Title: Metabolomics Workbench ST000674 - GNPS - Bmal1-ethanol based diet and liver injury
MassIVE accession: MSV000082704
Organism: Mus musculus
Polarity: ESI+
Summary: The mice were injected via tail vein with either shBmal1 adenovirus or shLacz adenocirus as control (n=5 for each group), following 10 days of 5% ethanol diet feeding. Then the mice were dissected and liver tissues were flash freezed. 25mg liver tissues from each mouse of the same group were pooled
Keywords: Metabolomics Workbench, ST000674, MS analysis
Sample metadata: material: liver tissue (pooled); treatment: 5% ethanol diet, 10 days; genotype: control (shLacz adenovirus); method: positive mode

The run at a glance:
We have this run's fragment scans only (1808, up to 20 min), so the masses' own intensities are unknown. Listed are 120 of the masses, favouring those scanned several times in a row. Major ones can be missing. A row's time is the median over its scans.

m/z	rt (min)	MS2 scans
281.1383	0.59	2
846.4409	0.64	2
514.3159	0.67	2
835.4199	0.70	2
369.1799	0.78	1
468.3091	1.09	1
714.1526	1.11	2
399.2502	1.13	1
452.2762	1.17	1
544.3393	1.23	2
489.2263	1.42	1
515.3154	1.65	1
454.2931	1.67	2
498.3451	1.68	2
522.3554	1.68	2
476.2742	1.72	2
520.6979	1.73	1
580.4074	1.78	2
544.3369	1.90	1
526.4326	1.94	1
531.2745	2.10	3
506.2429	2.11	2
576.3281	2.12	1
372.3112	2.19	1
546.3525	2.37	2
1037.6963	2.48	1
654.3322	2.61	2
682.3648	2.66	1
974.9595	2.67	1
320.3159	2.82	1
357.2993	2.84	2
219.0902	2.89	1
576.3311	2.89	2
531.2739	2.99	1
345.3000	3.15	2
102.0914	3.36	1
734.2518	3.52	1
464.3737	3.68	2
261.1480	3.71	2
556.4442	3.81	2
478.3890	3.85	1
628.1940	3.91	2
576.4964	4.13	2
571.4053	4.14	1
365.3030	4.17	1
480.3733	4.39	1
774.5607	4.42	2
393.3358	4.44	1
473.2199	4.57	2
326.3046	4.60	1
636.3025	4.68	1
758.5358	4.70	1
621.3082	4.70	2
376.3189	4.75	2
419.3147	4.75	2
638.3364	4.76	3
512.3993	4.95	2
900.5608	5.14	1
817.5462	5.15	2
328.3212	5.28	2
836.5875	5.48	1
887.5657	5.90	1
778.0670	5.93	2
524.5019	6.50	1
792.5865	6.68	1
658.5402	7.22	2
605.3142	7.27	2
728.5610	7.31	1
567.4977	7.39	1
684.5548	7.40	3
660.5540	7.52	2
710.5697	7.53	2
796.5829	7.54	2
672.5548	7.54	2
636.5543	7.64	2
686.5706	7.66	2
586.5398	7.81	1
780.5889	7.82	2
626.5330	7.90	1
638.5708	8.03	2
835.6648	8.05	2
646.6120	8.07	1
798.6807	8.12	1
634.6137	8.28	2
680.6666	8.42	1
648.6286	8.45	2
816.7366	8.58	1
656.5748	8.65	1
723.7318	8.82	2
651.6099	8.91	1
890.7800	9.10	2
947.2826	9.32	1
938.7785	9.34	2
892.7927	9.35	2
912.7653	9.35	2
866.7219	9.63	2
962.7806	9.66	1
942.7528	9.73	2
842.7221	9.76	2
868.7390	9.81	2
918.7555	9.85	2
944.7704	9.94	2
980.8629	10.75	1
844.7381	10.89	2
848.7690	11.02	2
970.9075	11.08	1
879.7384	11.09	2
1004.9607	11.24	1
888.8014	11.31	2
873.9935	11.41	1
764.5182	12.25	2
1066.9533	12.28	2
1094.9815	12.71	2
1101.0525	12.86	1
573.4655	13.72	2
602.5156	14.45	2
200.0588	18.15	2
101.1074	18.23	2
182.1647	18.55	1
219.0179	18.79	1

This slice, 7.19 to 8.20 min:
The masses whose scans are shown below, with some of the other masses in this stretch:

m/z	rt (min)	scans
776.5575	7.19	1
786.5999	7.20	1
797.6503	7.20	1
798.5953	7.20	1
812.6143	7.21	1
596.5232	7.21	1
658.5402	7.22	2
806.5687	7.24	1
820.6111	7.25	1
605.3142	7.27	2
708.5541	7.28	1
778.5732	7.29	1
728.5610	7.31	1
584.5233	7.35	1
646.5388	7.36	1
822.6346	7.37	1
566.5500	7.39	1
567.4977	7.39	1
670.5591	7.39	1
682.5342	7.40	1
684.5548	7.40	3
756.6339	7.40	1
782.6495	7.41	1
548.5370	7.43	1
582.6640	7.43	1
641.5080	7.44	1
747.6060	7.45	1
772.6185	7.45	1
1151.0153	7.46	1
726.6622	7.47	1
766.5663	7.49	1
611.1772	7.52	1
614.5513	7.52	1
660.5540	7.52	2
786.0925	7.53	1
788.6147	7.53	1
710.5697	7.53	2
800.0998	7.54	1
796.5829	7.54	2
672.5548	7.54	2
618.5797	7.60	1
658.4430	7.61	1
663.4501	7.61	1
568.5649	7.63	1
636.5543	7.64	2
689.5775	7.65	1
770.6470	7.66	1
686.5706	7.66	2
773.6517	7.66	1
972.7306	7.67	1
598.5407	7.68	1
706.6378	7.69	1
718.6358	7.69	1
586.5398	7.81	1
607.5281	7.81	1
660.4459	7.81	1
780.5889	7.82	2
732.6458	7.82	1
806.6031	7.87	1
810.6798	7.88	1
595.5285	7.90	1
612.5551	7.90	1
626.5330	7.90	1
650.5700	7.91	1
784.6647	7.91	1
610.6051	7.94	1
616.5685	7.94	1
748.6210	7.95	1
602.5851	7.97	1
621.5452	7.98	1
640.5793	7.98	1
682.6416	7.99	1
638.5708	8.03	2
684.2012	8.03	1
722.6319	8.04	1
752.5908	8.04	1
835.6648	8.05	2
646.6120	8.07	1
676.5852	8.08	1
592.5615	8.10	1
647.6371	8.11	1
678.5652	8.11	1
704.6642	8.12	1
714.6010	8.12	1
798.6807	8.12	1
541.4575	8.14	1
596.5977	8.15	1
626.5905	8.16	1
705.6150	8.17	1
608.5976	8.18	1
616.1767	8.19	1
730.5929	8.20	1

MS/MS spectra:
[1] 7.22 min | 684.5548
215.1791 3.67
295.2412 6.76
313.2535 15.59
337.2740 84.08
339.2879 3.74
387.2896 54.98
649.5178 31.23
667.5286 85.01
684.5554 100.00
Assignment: diacylglycerol; DG 18:2_22:5; C43H70O5; [M+NH4]+.
Assigned peaks:
  m/z 215.1791 C16H23+
  m/z 295.2412 C22H31+
  m/z 313.2535 C22H33O+
  m/z 337.2740 C21H37O3+
  m/z 339.2879 C21H39O3+
  m/z 387.2896 C25H39O3+
  m/z 649.5178 C43H69O4+
  m/z 667.5286 C43H71O5+
  m/z 684.5554 C43H74NO5+ (precursor)

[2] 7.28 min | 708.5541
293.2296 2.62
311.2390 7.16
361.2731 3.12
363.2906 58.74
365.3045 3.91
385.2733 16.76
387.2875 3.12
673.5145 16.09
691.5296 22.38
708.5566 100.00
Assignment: Fragments are those of a diacylglycerol. Mass fits DG 20:3_22:6, C45H70O5, as [M+NH4]+.
Assigned peaks:
  m/z 311.2390 C22H31O+
  m/z 361.2731 C23H37O3+
  m/z 363.2906 C23H39O3+
  m/z 365.3045 C23H41O3+
  m/z 385.2733 C25H37O3+
  m/z 691.5296 C45H71O5+
  m/z 708.5566 C45H74NO5+ (precursor)

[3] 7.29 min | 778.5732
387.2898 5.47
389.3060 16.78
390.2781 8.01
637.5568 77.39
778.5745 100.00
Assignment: Ion C45H81NO7P+, likely [M+H]+ of C45H80NO7P; structure open. (p = 0.97). Class: Glycerophospholipids.
Assigned peaks:
  m/z 387.2898 C25H39O3+
  m/z 389.3060 C25H41O3+
  m/z 637.5568 C43H73O3+
  m/z 778.5745 C45H81NO7P+ (precursor)

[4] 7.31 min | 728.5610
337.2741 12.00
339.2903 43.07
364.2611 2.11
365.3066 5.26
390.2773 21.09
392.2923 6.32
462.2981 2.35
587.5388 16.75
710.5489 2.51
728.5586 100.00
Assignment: [M+H]+ of PE O-36:3, C41H78NO7P. (p = 0.90).
Assigned peaks:
  m/z 337.2741 C21H37O3+
  m/z 339.2903 C21H39O3+
  m/z 364.2611 C18H39NO4P+
  m/z 365.3066 C23H41O3+
  m/z 390.2773 C20H41NO4P+
  m/z 392.2923 C20H43NO4P+
  m/z 462.2981 C23H45NO6P+
  m/z 587.5388 C39H71O3+
  m/z 710.5489 C41H77NO6P+
  m/z 728.5586 C41H79NO7P+ (precursor)

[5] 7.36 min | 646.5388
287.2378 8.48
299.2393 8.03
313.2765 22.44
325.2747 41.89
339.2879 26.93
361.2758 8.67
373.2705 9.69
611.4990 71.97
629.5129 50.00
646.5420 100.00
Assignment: Best ion formula, uncertain: C40H72NO5+. (p = 0.82).
Assigned peaks:
  m/z 287.2378 C20H31O+
  m/z 299.2393 C21H31O+
  m/z 325.2747 C20H37O3+
  m/z 339.2879 C21H39O3+
  m/z 361.2758 C23H37O3+
  m/z 629.5129 C40H69O5+
  m/z 646.5420 C40H72NO5+ (precursor)

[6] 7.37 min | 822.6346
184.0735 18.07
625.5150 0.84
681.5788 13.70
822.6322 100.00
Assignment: ether phosphatidylcholine; PC O-40:5; C48H88NO7P; [M+H]+.
Assigned peaks:
  m/z 184.0735 C5H15NO4P+
  m/z 625.5150 C34H74O7P+
  m/z 822.6322 C48H89NO7P+ (precursor)

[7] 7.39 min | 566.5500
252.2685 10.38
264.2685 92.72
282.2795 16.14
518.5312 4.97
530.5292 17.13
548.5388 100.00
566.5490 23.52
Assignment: Cer 18:1;O2/18:0, C36H71NO3, [M+H]+; ceramide by its class-specific fragments.
Assigned peaks:
  m/z 252.2685 C17H34N+
  m/z 264.2685 C18H34N+
  m/z 282.2795 C18H36NO+
  m/z 518.5312 C35H68NO+
  m/z 530.5292 C36H68NO+
  m/z 548.5388 C36H70NO2+
  m/z 566.5490 C36H72NO3+ (precursor)

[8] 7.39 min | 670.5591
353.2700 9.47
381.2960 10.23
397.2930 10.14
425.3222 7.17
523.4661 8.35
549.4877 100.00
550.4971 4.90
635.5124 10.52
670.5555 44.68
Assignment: Best ion formula, uncertain: C39H76NO7+.
Assigned peaks:
  m/z 353.2700 C21H37O4+
  m/z 549.4877 C35H65O4+
  m/z 670.5555 C39H76NO7+ (precursor)

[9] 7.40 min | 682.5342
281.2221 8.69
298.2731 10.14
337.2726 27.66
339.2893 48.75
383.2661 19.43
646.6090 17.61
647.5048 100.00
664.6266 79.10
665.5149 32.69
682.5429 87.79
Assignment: Best ion formula, uncertain: C41H73NNaO5+. Another ion of the same compound would help confirm this. (p = 0.86).
Assigned peaks:
  m/z 298.2731 C18H36NO2+
  m/z 665.5149 C41H70NaO5+
  m/z 682.5429 C41H73NNaO5+ (precursor)

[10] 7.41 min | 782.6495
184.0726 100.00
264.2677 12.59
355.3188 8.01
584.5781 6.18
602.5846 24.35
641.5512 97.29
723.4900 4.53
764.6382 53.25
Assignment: Mass differences fit H2O to 764.6382, C6H12O6 to 602.5846.

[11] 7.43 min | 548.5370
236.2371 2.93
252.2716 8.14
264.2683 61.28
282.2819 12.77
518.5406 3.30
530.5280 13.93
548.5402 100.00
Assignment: Comes out with scan 7, and the two masses fit one molecule, C36H71NO3, as [M+H]+ there and [M+H-H2O]+ here. The ion is then C36H70NO2+.
Assigned peaks:
  m/z 236.2371 C16H30N+
  m/z 264.2683 C18H34N+
  m/z 530.5280 C36H68NO+
  m/z 548.5402 C36H70NO2+ (precursor)

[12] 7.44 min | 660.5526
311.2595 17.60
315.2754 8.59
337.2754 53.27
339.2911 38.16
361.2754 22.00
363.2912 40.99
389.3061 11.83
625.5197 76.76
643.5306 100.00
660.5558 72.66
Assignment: DG 38:5, C41H70O5, [M+NH4]+; diacylglycerol by its class-specific fragments.
Assigned peaks:
  m/z 311.2595 C19H35O3+
  m/z 337.2754 C21H37O3+
  m/z 339.2911 C21H39O3+
  m/z 361.2754 C23H37O3+
  m/z 363.2912 C23H39O3+
  m/z 389.3061 C25H41O3+
  m/z 625.5197 C41H69O4+
  m/z 643.5306 C41H71O5+
  m/z 660.5558 C41H74NO5+ (precursor)

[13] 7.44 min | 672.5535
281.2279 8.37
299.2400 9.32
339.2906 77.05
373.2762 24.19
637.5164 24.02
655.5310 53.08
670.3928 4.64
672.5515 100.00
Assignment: diacylglycerol; DG 18:1_21:5; C42H70O5; [M+NH4]+.
Assigned peaks:
  m/z 281.2279 C21H29+
  m/z 339.2906 C21H39O3+
  m/z 373.2762 C24H37O3+
  m/z 637.5164 C42H69O4+
  m/z 655.5310 C42H71O5+
  m/z 672.5515 C42H74NO5+ (precursor)

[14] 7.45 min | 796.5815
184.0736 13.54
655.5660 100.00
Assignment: The ion is C45H83NO8P+. (p = 1.00).
Assigned peaks:
  m/z 184.0736 C5H15NO4P+
  m/z 655.5660 C43H75O4+

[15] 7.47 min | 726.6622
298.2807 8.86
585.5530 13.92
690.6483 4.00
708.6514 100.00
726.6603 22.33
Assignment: The ion is C44H88NO6+. (p = 0.90).
Assigned peaks:
  m/z 708.6514 C44H86NO5+
  m/z 726.6603 C44H88NO6+ (precursor)

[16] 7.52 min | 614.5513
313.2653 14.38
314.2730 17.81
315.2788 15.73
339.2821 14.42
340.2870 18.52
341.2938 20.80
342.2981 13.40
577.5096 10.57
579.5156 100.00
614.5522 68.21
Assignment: Likely the lipid Cer 38:2;O2 (C38H73NO3, [M+Na]+). Another ion of the same compound would help confirm this. (p = 0.82).
Assigned peaks:
  m/z 340.2870 C20H38NO3+
  m/z 614.5522 C38H73NNaO3+ (precursor)

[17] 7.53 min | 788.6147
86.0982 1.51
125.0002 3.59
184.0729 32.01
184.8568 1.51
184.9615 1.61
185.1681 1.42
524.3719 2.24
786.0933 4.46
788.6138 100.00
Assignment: Level 3: PC 36:1 | C44H86NO8P | [M+H]+.
Assigned peaks:
  m/z 125.0002 C2H6O4P+
  m/z 184.0729 C5H15NO4P+
  m/z 524.3719 C26H55NO7P+
  m/z 788.6138 C44H87NO8P+ (precursor)

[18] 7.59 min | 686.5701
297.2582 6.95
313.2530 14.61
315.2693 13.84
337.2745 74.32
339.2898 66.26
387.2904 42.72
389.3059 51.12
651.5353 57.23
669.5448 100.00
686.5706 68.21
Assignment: diacylglycerol; DG 40:6; C43H72O5; [M+NH4]+.
Assigned peaks:
  m/z 297.2582 C22H33+
  m/z 313.2530 C22H33O+
  m/z 315.2693 C22H35O+
  m/z 337.2745 C21H37O3+
  m/z 339.2898 C21H39O3+
  m/z 387.2904 C25H39O3+
  m/z 389.3059 C25H41O3+
  m/z 651.5353 C43H71O4+
  m/z 669.5448 C43H73O5+
  m/z 686.5706 C43H76NO5+ (precursor)

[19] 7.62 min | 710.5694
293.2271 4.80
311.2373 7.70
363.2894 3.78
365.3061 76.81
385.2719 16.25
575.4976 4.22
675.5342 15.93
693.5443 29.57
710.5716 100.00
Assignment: Fragments are those of a diacylglycerol. Mass fits DG 20:2_22:6, C45H72O5, as [M+NH4]+.
Assigned peaks:
  m/z 293.2271 C22H29+
  m/z 311.2373 C22H31O+
  m/z 363.2894 C23H39O3+
  m/z 365.3061 C23H41O3+
  m/z 675.5342 C45H71O4+
  m/z 693.5443 C45H73O5+
  m/z 710.5716 C45H76NO5+ (precursor)

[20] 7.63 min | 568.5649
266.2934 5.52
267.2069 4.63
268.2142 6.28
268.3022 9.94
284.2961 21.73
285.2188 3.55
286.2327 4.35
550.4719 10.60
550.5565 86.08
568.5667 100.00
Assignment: Reads as inorganic or metal-containing ion. (p = 0.80)

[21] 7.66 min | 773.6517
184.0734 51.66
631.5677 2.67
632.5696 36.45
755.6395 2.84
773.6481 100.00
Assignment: SM 39:1;O2, C44H89N2O6P, [M+H]+; sphingomyelin by its class-specific fragments.
Assigned peaks:
  m/z 184.0734 C5H15NO4P+
  m/z 755.6395 C44H88N2O5P+
  m/z 773.6481 C44H90N2O6P+ (precursor)

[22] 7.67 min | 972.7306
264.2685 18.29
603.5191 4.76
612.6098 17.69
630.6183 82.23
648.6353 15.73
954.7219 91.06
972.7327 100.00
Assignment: Lipid Hex2Cer 18:1;O2/24:1 (C54H101NO13, [M+H]+), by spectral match.
Assigned peaks:
  m/z 264.2685 C18H34N+
  m/z 612.6098 C42H78NO+
  m/z 630.6183 C42H80NO2+
  m/z 954.7219 C54H100NO12+
  m/z 972.7327 C54H102NO13+ (precursor)

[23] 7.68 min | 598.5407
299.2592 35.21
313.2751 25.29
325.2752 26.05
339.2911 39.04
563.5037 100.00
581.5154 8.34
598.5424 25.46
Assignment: Fragments are those of a diacylglycerol. Mass fits DG 33:1, C36H68O5, as [M+NH4]+.
Assigned peaks:
  m/z 299.2592 C18H35O3+
  m/z 313.2751 C19H37O3+
  m/z 325.2752 C20H37O3+
  m/z 339.2911 C21H39O3+
  m/z 563.5037 C36H67O4+
  m/z 581.5154 C36H69O5+
  m/z 598.5424 C36H72NO5+ (precursor)

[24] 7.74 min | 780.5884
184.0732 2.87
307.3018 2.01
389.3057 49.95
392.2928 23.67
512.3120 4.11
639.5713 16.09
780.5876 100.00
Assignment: The ion is C45H83NO7P+. (p = 1.00).
Assigned peaks:
  m/z 184.0732 C5H15NO4P+
  m/z 307.3018 C21H39O+
  m/z 389.3057 C25H41O3+
  m/z 392.2928 C20H43NO4P+
  m/z 512.3120 C27H47NO6P+
  m/z 639.5713 C43H75O3+
  m/z 780.5876 C45H83NO7P+ (precursor)

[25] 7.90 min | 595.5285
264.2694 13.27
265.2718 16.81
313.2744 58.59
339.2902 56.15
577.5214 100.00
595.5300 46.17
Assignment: Best ion formula, uncertain: C37H71O5+.
Assigned peaks:
  m/z 313.2744 C19H37O3+
  m/z 339.2902 C21H39O3+
  m/z 577.5214 C37H69O4+
  m/z 595.5300 C37H71O5+ (precursor)

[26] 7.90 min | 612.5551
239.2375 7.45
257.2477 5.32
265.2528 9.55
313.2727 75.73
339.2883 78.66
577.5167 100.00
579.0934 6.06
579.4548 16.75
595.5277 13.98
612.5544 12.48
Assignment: diacylglycerol; DG 16:0_18:1; C37H70O5; [M+NH4]+.
Assigned peaks:
  m/z 239.2375 C16H31O+
  m/z 257.2477 C16H33O2+
  m/z 265.2528 C18H33O+
  m/z 313.2727 C19H37O3+
  m/z 339.2883 C21H39O3+
  m/z 577.5167 C37H69O4+
  m/z 595.5277 C37H71O5+
  m/z 612.5544 C37H74NO5+ (precursor)

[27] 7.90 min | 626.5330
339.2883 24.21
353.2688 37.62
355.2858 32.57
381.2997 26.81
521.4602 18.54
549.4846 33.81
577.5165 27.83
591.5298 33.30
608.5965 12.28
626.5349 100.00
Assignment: Best ion formula, uncertain: C37H72NO6+. (p = 0.89).
Assigned peaks:
  m/z 339.2883 C21H39O3+
  m/z 353.2688 C21H37O4+
  m/z 355.2858 C21H39O4+
  m/z 381.2997 C23H41O4+
  m/z 626.5349 C37H72NO6+ (precursor)

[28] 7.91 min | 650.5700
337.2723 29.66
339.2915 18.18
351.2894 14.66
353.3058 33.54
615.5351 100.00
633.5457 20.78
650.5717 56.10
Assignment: [M+NH4]+ of DG 37:3, C40H72O5 (rule-based lipid annotation).
Assigned peaks:
  m/z 337.2723 C21H37O3+
  m/z 339.2915 C21H39O3+
  m/z 351.2894 C22H39O3+
  m/z 353.3058 C22H41O3+
  m/z 615.5351 C40H71O4+
  m/z 633.5457 C40H73O5+
  m/z 650.5717 C40H76NO5+ (precursor)

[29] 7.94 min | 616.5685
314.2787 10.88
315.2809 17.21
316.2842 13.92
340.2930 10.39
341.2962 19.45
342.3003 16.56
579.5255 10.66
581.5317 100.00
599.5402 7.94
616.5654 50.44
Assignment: Mass differences fit H2O + NH3 to 581.5317. Candidate ion formulas, none certain: C40H74NO3+ 0.49.

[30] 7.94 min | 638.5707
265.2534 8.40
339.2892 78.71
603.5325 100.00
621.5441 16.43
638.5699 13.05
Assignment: Level 3: DG 18:1_18:1 | C39H72O5 | [M+NH4]+.
Assigned peaks:
  m/z 265.2534 C18H33O+
  m/z 339.2892 C21H39O3+
  m/z 603.5325 C39H71O4+
  m/z 621.5441 C39H73O5+
  m/z 638.5699 C39H76NO5+ (precursor)

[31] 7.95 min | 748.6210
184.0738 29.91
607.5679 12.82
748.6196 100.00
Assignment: Level 3: PC O-34:0 | C42H86NO7P | [M+H]+.
Assigned peaks:
  m/z 184.0738 C5H15NO4P+
  m/z 607.5679 C39H75O4+
  m/z 748.6196 C42H87NO7P+ (precursor)

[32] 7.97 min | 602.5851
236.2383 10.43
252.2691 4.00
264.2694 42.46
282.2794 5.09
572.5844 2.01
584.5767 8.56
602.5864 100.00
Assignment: The ion is C40H76NO2+. (p = 1.00).
Assigned peaks:
  m/z 236.2383 C16H30N+
  m/z 252.2691 C17H34N+
  m/z 264.2694 C18H34N+
  m/z 282.2794 C18H36NO+
  m/z 584.5767 C40H74NO+
  m/z 602.5864 C40H76NO2+ (precursor)

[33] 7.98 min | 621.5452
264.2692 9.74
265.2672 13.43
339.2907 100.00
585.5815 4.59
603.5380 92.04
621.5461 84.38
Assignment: Comes out with scan 30, and together they fit one molecule, C39H72O5, as [M+NH4]+ there and [M+H]+ here. The ion is then C39H73O5+.
Assigned peaks:
  m/z 339.2907 C21H39O3+
  m/z 603.5380 C39H71O4+
  m/z 621.5461 C39H73O5+ (precursor)

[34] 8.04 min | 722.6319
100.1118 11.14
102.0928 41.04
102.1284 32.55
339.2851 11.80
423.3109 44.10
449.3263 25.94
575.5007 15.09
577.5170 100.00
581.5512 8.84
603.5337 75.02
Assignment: Best ion formula, uncertain: C44H84NO6+. (p = 0.55).
Assigned peaks:
  m/z 423.3109 C25H43O5+
  m/z 577.5170 C37H69O4+
  m/z 581.5512 C37H73O4+
  m/z 603.5337 C39H71O4+

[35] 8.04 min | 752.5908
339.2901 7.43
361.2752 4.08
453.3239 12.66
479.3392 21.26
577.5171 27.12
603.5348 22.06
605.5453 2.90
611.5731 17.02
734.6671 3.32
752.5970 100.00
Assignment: Mass differences fit C2H8NO4P to 611.5731. Candidate ion formulas, none certain: C44H83NO6P+ 0.28.

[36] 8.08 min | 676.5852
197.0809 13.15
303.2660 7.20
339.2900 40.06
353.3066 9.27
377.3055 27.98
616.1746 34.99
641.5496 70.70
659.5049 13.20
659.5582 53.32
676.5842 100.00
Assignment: diacylglycerol; DG 18:1_21:3; C42H74O5; [M+NH4]+.
Assigned peaks:
  m/z 197.0809 C10H13O4+
  m/z 339.2900 C21H39O3+
  m/z 353.3066 C22H41O3+
  m/z 377.3055 C24H41O3+
  m/z 641.5496 C42H73O4+
  m/z 659.5582 C42H75O5+
  m/z 676.5842 C42H78NO5+ (precursor)

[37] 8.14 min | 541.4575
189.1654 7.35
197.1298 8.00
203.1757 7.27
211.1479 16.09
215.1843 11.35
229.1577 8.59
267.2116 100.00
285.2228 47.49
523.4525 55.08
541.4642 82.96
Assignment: Best ion formula, uncertain: C36H61O3+. (p = 0.54).
Assigned peaks:
  m/z 189.1654 C14H21+
  m/z 211.1479 C16H19+
  m/z 229.1577 C16H21O+
  m/z 267.2116 C20H27+
  m/z 285.2228 C20H29O+
  m/z 523.4525 C36H59O2+
  m/z 541.4642 C36H61O3+ (precursor)

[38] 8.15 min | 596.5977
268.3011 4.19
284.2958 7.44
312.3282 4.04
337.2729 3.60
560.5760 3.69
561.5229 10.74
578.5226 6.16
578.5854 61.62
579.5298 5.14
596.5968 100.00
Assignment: Tentative: Cer 38:0;O2 (C38H77NO3, [M+H]+).
Assigned peaks:
  m/z 284.2958 C18H38NO+
  m/z 312.3282 C20H42NO+
  m/z 560.5760 C38H74NO+
  m/z 578.5854 C38H76NO2+
  m/z 596.5968 C38H78NO3+ (precursor)

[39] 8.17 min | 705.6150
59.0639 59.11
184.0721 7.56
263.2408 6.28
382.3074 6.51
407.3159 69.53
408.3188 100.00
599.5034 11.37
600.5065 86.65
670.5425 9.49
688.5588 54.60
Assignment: The ion is C43H81N2O5+. Another ion of the same compound would help confirm this.

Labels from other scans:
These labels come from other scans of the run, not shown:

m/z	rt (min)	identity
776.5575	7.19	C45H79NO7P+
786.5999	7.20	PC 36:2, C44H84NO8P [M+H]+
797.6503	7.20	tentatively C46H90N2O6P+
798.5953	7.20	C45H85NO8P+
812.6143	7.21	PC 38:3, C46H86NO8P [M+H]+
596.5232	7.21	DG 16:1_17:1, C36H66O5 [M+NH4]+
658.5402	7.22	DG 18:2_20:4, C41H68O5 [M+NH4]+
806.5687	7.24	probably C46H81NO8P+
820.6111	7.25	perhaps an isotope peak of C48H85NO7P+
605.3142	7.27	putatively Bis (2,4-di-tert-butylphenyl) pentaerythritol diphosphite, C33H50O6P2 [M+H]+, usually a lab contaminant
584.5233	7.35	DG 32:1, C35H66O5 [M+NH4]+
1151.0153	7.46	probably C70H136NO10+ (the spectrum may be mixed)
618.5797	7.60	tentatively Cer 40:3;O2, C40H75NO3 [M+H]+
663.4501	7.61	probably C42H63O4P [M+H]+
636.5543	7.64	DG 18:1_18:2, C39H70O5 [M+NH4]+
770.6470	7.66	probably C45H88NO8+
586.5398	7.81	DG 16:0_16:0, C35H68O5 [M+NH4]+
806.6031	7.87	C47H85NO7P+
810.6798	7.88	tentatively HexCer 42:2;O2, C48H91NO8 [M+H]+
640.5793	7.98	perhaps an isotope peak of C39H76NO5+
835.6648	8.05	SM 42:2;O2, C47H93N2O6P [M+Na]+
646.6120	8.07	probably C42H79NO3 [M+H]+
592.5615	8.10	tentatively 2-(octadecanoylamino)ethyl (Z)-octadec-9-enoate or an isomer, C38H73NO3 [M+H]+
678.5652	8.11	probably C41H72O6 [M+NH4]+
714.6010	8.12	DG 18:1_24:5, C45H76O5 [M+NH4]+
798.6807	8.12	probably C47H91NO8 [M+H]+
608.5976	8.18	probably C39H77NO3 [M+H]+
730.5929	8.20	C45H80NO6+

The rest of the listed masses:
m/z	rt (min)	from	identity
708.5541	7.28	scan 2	DG 20:3_22:6, C45H70O5 [M+NH4]+
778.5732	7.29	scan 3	probably C45H80NO7P [M+H]+
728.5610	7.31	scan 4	PE O-36:3, C41H78NO7P [M+H]+
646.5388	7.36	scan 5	tentatively C40H72NO5+
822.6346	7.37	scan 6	PC O-40:5, C48H88NO7P [M+H]+
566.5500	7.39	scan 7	Cer 18:1;O2/18:0, C36H71NO3 [M+H]+
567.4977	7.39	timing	probably [M+H]+ of the molecule that gives 584.5233 (DG 32:1)
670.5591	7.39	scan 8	tentatively C39H76NO7+
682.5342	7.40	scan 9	tentatively C41H73NNaO5+
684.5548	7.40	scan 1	DG 18:2_22:5, C43H70O5 [M+NH4]+
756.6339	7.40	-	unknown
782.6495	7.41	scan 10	unknown
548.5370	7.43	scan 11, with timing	probably [M+H-H2O]+ of the molecule that gives 566.5500 (Cer 18:1;O2/18:0)
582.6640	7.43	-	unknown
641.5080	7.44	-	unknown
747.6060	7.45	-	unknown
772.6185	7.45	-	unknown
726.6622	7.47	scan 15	C44H88NO6+
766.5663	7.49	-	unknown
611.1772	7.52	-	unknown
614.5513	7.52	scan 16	likely Cer 38:2;O2, C38H73NO3 [M+Na]+
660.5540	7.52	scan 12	DG 38:5, C41H70O5 [M+NH4]+
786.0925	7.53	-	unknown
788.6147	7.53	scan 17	PC 36:1, C44H86NO8P [M+H]+
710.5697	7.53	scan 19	DG 20:2_22:6, C45H72O5 [M+NH4]+
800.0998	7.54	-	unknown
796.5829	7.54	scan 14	C45H83NO8P+
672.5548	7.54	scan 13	DG 18:1_21:5, C42H70O5 [M+NH4]+
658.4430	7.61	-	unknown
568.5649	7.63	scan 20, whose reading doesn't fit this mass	unknown
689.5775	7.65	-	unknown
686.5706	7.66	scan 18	DG 40:6, C43H72O5 [M+NH4]+
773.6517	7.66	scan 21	SM 39:1;O2, C44H89N2O6P [M+H]+
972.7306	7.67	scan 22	putatively Hex2Cer 18:1;O2/24:1, C54H101NO13 [M+H]+
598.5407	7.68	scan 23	DG 33:1, C36H68O5 [M+NH4]+
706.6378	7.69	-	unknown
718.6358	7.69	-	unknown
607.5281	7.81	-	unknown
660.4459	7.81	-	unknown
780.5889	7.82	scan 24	C45H83NO7P+
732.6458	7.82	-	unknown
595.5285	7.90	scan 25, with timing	probably [M+H]+ of the molecule that gives 612.5551 (DG 16:0_18:1)
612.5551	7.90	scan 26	DG 16:0_18:1, C37H70O5 [M+NH4]+
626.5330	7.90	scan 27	tentatively C37H72NO6+
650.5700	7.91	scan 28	DG 37:3, C40H72O5 [M+NH4]+
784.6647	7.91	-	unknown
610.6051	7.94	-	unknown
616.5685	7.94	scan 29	unknown
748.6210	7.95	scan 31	PC O-34:0, C42H86NO7P [M+H]+
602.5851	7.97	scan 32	C40H76NO2+
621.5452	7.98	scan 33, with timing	probably [M+H]+ of the molecule that gives 638.5708 (DG 18:1_18:1)
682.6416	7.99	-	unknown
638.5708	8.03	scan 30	DG 18:1_18:1, C39H72O5 [M+NH4]+
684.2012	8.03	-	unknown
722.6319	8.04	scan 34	tentatively C44H84NO6+
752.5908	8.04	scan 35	unknown
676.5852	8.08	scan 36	DG 18:1_21:3, C42H74O5 [M+NH4]+
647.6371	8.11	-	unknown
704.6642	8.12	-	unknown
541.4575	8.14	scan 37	tentatively C36H61O3+
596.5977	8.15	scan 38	tentatively Cer 38:0;O2 or an isomer, C38H77NO3 [M+H]+
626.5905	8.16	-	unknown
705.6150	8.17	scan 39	probably C43H81N2O5+
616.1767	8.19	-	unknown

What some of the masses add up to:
- At 7.35 min, 2 masses probably come from one molecule, DG 32:1 (C35H66O5): 584.5233 [M+NH4]+ and 567.4977 [M+H]+.
- At 7.39 min, 2 masses probably come from one molecule, Cer 18:1;O2/18:0 (C36H71NO3): 566.5500 [M+H]+ and 548.5370 [M+H-H2O]+.
- At 7.90 min, 2 masses probably come from one molecule, DG 16:0_18:1 (C37H70O5): 612.5551 [M+NH4]+ and 595.5285 [M+H]+.
- At 8.03 min, 2 masses probably come from one molecule, DG 18:1_18:1 (C39H72O5): 638.5708 [M+NH4]+ and 621.5452 [M+H]+.